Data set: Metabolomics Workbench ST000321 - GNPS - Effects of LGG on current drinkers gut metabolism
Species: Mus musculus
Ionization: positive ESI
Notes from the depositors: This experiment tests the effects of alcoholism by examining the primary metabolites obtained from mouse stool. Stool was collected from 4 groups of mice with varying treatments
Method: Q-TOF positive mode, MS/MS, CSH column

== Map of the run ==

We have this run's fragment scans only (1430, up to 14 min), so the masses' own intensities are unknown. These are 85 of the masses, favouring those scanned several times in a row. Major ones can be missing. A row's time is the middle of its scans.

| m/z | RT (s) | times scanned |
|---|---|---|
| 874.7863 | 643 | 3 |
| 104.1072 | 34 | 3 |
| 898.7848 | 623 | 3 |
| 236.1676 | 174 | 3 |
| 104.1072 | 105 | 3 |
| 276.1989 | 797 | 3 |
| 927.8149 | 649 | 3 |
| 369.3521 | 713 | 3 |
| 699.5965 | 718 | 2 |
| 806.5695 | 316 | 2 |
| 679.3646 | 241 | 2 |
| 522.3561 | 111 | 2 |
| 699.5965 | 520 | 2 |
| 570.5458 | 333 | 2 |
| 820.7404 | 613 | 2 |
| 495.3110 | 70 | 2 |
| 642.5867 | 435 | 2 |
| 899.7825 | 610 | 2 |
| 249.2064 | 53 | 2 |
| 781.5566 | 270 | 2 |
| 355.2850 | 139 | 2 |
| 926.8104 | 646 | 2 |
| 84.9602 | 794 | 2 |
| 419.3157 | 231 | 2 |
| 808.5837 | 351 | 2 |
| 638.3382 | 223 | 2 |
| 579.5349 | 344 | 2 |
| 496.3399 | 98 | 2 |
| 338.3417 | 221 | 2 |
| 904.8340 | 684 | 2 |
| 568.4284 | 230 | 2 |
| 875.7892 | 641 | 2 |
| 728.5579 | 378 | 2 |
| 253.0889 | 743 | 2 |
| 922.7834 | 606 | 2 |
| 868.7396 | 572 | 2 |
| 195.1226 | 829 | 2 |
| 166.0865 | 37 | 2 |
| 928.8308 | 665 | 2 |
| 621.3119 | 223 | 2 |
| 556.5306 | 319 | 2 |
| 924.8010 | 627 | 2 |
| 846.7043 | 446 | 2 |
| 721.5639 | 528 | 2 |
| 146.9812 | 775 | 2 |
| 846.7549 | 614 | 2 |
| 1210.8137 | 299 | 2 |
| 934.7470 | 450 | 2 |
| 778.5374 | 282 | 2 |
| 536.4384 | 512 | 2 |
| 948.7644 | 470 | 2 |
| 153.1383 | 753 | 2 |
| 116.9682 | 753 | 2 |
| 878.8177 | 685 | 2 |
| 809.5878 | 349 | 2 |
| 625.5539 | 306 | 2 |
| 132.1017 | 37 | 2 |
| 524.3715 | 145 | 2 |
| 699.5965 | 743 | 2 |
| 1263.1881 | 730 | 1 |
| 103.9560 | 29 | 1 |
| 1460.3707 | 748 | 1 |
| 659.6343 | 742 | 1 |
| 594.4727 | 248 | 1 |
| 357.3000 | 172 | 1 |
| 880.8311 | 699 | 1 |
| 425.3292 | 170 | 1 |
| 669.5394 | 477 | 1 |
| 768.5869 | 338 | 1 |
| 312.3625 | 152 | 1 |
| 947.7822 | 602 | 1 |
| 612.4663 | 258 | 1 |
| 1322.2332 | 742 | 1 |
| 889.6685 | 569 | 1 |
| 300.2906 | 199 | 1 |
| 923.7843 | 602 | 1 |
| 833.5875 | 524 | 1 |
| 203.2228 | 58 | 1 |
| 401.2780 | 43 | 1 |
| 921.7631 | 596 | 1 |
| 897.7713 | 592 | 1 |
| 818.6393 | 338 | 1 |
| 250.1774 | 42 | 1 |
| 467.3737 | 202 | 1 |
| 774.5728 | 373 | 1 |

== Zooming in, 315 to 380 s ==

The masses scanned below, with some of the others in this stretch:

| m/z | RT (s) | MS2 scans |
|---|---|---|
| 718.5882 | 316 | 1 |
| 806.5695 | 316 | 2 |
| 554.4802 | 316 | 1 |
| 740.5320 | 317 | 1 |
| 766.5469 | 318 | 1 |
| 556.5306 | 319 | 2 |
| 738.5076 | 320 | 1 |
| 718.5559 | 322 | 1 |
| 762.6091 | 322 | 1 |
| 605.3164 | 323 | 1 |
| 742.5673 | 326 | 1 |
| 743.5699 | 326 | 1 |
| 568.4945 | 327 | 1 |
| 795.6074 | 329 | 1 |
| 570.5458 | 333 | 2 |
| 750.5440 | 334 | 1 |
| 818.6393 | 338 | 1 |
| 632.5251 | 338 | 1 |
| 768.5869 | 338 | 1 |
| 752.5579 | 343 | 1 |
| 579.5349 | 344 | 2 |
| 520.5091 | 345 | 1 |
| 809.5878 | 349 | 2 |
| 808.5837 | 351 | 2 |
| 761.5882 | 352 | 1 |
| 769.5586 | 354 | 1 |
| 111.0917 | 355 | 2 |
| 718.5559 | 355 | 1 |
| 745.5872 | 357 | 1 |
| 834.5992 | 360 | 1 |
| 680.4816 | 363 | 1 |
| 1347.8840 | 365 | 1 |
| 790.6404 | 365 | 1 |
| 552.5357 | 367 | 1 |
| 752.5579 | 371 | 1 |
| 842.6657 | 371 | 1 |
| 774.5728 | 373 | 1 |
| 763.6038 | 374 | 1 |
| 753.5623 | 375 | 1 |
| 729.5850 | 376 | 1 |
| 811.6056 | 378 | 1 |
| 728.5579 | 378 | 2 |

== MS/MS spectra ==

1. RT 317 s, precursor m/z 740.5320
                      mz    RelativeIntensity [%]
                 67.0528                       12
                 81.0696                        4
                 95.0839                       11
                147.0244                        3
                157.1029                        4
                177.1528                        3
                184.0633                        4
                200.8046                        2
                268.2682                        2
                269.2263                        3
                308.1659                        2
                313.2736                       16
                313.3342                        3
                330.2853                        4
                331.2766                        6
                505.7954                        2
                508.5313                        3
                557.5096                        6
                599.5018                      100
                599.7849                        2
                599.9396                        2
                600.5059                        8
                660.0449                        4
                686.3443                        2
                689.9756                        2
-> Ion formula probably C41H74NO10+. The call may need more than this one scan.
Peak formulas, by exact mass:
  599.5018: C39H67O4+
  557.5096: C34H69O5+

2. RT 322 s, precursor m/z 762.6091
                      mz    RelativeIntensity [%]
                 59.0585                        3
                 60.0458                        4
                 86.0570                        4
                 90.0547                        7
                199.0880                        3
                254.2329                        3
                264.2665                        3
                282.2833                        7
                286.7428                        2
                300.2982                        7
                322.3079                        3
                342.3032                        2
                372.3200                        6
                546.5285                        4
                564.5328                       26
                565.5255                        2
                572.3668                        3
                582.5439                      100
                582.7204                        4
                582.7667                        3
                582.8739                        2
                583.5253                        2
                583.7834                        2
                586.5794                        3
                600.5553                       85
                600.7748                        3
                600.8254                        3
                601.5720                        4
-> [M+H]+ of HexCer 36:0;O4, C42H83NO10.
Peak formulas, by exact mass:
  600.5553: C36H74NO5+
  582.5439: C36H72NO4+
  564.5328: C36H70NO3+
  90.0547: C3H8NO2+

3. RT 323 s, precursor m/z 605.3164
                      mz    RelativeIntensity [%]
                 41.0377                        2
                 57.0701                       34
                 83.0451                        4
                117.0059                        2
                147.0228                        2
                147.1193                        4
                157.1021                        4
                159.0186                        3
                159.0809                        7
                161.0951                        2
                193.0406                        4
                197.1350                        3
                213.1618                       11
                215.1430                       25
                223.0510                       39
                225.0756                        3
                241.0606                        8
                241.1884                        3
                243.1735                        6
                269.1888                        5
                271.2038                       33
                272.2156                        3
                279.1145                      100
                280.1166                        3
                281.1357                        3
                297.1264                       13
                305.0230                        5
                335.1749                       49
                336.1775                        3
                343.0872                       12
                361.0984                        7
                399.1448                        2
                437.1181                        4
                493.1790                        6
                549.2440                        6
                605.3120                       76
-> Likely Bis (2,4-di-tert-butylphenyl) pentaerythritol diphosphite, CC(C)(C)c1ccc(OP2OCC3(CO2)COP(Oc2ccc(C(C)(C)C)cc2C(C)(C)C)OC3)c(C(C)(C)C)c1 (C33H50O6P2, [M+H]+).
Candidates for C33H50O6P2 [M+H]+, with the chance of each:
  Bis (2,4-di-tert-butylphenyl) pentaerythritol diphosphite, CC(C)(C)c1ccc(OP2OCC3(CO2)COP(Oc2ccc(C(C)(C)C)cc2C(C)(C)C)OC3)c(C(C)(C)C)c1: 0.75
  something else: 0.25
Peak formulas, by exact mass:
  605.3120: C33H51O6P2+ precursor
  335.1749: C19H28O3P+
  297.1264: C22H17O+
  279.1145: C22H15+
  271.2038: C19H27O+
  269.1888: C19H25O+
  243.1735: C17H23O+
  223.0510: C11H12O3P+
  215.1430: C15H19O+
  213.1618: C16H21+
  57.0701: C4H9+ (*C(C)(C)C)

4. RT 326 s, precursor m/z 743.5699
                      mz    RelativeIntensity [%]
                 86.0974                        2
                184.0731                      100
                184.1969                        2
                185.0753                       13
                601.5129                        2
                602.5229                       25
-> Ranked ion formulas (unconfirmed): C41H80N2O7P+, score 0.53. Top candidate: [M+H]+ of C41H79N2O7P. If C41H80N2O7P+: fragments: 602.5229 C35H73NO4P+, 184.0731 C5H15NO4P+. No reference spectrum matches.

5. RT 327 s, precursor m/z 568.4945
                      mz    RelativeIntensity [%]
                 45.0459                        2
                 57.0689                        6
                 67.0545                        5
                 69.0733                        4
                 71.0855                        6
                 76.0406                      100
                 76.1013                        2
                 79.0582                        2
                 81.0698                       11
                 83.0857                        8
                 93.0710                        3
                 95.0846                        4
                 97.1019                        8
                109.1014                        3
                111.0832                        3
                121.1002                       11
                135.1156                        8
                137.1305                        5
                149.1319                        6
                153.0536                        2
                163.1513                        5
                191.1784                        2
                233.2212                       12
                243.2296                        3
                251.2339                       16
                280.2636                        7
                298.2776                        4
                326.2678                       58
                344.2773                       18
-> Likely formula C34H65NO5 ([M+H]+, ion C34H66NO5+).

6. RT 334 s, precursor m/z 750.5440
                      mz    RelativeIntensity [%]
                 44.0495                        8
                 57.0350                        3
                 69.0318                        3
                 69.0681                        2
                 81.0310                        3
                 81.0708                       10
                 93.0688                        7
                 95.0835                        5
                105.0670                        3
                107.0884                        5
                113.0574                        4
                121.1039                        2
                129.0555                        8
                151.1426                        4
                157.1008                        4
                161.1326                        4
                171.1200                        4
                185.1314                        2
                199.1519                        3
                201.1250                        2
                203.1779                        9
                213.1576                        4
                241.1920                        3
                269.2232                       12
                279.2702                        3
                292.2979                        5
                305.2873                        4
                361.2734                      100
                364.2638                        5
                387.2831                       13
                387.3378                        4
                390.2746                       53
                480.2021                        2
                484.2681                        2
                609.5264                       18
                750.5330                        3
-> Likely formula C43H76NO7P ([M+H]+, ion C43H77NO7P+). This scan alone may not settle the call.
Peak formulas, by exact mass:
  750.5330: C43H77NO7P+ precursor
  390.2746: C20H41NO4P+
  361.2734: C23H37O3+
  292.2979: C20H38N+
  203.1779: C15H23+
  93.0688: C7H9+
  44.0495: C2H6N+

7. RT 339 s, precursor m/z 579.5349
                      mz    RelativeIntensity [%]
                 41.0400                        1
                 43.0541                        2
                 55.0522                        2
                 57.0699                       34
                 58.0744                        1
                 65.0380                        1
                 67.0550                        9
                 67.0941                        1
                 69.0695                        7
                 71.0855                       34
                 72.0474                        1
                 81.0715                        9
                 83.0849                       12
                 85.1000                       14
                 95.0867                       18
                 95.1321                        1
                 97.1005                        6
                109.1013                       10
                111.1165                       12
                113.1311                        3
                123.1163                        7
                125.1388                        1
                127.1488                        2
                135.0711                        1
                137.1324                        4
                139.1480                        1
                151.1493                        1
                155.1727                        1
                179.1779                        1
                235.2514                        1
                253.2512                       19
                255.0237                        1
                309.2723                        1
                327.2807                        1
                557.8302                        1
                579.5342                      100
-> Ion formula C37H71O4+; adduct and structure open.
Peak formulas, by exact mass:
  579.5342: C37H71O4+ precursor
  253.2512: C17H33O+
  137.1324: C10H17+
  123.1163: C9H15+
  113.1311: C8H17+
  111.1165: C8H15+
  109.1013: C8H13+
  97.1005: C7H13+
  85.1000: C6H13+
  83.0849: C6H11+
  71.0855: C5H11+
  69.0695: C5H9+
  57.0699: C4H9+
  43.0541: C3H7+

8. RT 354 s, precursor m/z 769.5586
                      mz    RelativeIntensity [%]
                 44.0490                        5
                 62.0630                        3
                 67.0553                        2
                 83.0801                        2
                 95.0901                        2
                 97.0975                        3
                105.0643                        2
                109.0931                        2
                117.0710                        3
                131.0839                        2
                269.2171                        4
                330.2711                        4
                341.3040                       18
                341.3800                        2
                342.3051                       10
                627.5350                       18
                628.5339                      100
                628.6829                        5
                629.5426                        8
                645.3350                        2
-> Losses from the precursor: C2H8NO4P to 628.5339. Fragments with one fitting formula: 44.0490 C2H6N+. No formula scored well. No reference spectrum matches.

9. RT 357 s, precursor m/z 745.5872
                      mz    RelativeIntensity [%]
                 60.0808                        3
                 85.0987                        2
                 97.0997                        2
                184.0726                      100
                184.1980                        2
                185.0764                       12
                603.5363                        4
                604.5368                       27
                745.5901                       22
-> Ion formula probably C41H82N2O7P+. The call may need more than this one scan.
Peak formulas, by exact mass:
  745.5901: C41H82N2O7P+ precursor
  184.0726: C5H15NO4P+

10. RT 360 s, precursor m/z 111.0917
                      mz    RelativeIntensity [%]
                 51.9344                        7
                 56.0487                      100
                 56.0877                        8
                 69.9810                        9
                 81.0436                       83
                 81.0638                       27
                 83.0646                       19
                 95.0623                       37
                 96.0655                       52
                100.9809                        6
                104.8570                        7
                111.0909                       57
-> Ion formula C6H11N2+; adduct and structure open.
Peak formulas, by exact mass:
  111.0909: C6H11N2+ precursor
  81.0436: C4H5N2+ loss of C2H6
  56.0487: C3H6N+ loss of C3H5N

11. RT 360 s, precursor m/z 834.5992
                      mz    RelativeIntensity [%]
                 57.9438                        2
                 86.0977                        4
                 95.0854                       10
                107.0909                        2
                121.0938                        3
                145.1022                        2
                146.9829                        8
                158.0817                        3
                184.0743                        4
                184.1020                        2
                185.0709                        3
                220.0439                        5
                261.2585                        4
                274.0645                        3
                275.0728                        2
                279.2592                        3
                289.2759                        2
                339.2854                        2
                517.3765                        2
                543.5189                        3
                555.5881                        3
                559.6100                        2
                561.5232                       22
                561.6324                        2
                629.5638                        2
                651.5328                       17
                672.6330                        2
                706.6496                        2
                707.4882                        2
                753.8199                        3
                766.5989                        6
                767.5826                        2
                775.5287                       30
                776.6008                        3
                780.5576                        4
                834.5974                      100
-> Ion formula probably C46H86NNaO8P+.
Peak formulas, by exact mass:
  834.5974: C46H86NNaO8P+ precursor
  651.5328: C43H71O4+
  629.5638: C45H73O+
  561.6324: C40H81+
  561.5232: C37H69O3+
  339.2854: C19H40NaO3+
  146.9829: C4H4O4P+
  95.0854: C7H11+

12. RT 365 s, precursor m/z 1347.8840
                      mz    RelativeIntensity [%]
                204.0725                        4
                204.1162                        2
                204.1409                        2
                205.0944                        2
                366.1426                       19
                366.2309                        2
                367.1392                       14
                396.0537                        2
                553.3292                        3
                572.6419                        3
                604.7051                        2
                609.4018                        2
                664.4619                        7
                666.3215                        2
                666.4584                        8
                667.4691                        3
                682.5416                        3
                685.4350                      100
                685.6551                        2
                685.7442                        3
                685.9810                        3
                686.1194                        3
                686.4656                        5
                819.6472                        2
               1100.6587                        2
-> Ion formula probably C84H126NaO8P2+. Another ion of the same compound would help confirm this. Some main peaks are unassigned, so the spectrum may be mixed.

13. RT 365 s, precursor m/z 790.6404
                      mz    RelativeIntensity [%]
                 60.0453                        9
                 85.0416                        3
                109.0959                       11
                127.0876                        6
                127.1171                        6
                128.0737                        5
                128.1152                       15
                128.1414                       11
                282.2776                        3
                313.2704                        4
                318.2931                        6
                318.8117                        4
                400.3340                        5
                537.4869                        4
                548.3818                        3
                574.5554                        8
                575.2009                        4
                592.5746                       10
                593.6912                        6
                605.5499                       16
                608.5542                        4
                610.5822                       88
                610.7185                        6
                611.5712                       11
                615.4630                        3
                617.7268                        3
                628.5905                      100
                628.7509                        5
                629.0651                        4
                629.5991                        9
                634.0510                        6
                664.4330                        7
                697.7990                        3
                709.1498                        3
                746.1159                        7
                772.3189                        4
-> Ion formula C44H88NO10+; adduct and structure open.

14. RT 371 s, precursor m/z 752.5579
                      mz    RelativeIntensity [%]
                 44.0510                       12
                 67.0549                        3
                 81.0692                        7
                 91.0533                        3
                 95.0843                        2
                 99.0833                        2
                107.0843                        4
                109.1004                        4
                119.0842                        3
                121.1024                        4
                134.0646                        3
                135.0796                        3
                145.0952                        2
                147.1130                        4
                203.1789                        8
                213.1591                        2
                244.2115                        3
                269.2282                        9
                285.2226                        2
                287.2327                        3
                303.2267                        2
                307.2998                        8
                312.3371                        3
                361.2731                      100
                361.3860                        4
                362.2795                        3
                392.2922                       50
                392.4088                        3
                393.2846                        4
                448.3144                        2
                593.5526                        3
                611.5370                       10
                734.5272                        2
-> [M+H]+ of PE O-38:5, C43H78NO7P.
Peak formulas, by exact mass:
  611.5370: C41H71O3+
  392.2922: C27H38NO+
  361.2731: C23H37O3+
  203.1789: C15H23+
  109.1004: C8H13+
  107.0843: C8H11+
  81.0692: C6H9+

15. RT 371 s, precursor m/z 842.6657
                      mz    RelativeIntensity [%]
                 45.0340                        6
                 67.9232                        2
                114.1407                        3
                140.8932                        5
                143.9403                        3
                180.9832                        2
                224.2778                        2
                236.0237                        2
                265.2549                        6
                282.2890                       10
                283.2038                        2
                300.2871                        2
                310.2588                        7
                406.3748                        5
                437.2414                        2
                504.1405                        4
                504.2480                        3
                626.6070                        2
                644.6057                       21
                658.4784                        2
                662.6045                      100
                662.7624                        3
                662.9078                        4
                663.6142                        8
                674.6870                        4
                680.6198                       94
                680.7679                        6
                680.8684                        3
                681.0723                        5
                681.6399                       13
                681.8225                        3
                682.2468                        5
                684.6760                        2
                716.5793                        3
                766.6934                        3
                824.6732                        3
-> Ion formula probably C48H93NO8P+. The call may need more than this one scan.
Peak formulas, by exact mass:
  681.6399: C46H83NO2+•
  662.6045: C42H80NO4+
  644.6057: C39H83NO3P+
  45.0340: C2H5O+

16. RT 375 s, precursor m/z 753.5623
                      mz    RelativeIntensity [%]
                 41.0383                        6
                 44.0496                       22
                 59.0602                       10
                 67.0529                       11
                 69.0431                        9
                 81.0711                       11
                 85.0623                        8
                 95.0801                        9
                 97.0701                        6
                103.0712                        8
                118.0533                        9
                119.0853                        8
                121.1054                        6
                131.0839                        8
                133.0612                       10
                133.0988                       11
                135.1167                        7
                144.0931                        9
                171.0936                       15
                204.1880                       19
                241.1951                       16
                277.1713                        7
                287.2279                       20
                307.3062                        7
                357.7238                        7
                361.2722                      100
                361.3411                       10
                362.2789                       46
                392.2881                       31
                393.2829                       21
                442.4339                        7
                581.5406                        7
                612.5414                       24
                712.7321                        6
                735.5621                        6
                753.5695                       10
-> Probably PE O-38:5, C43H78NO7P, as [M+H]+. What was isolated is the M+1 isotope of that ion.

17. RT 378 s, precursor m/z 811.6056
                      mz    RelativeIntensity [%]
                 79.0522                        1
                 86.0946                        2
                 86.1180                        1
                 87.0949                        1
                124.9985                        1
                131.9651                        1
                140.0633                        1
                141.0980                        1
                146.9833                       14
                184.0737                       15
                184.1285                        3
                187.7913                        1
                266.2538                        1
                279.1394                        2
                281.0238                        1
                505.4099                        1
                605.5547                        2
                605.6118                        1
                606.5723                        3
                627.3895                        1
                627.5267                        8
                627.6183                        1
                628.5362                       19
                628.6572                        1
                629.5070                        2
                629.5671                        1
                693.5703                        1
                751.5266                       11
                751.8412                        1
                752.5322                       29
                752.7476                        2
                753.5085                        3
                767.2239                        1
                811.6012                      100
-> Ion formula probably C46H85NO8P+. What was isolated is the M+1 isotope of that ion.

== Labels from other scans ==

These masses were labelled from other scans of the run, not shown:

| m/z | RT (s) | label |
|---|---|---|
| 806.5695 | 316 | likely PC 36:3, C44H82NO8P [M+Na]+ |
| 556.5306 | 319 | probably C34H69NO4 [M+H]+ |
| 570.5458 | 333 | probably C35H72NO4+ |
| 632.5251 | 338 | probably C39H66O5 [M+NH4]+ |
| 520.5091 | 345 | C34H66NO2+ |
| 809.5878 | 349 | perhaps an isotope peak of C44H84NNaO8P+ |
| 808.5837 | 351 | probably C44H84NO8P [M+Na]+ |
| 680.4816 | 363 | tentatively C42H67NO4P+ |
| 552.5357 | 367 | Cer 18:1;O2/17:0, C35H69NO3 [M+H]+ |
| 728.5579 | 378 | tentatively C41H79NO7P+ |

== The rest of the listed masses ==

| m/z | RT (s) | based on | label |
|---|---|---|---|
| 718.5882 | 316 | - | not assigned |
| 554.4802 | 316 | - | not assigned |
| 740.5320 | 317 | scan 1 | tentatively C41H74NO10+ |
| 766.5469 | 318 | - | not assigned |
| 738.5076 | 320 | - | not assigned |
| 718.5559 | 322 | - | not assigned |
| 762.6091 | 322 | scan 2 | HexCer 36:0;O4, C42H83NO10 [M+H]+ |
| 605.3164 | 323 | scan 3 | likely Bis (2,4-di-tert-butylphenyl) pentaerythritol diphosphite, C33H50O6P2 [M+H]+, usually a lab contaminant |
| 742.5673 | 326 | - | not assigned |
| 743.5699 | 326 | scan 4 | not assigned |
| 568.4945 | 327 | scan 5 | probably C34H65NO5 [M+H]+ |
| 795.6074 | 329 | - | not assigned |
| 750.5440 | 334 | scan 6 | probably C43H76NO7P [M+H]+ |
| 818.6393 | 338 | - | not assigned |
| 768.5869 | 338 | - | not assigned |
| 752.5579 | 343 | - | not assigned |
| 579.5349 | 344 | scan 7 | C37H71O4+ |
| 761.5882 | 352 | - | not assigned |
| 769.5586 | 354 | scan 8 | not assigned |
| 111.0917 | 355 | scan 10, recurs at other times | C6H11N2+ (perhaps background, or a peak's tail) |
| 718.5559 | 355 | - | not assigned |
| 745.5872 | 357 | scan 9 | tentatively C41H82N2O7P+ |
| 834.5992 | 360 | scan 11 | tentatively C46H86NNaO8P+ |
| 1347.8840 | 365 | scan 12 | tentatively C84H126NaO8P2+ (the spectrum may be mixed) |
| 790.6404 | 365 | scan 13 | probably C44H88NO10+ |
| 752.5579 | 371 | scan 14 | PE O-38:5, C43H78NO7P [M+H]+ |
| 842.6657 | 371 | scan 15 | tentatively C48H93NO8P+ |
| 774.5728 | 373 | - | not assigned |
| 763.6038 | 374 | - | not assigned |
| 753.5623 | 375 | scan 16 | perhaps an isotope peak of C43H79NO7P+ |
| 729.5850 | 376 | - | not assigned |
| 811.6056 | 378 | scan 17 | perhaps an isotope peak of C46H85NO8P+ |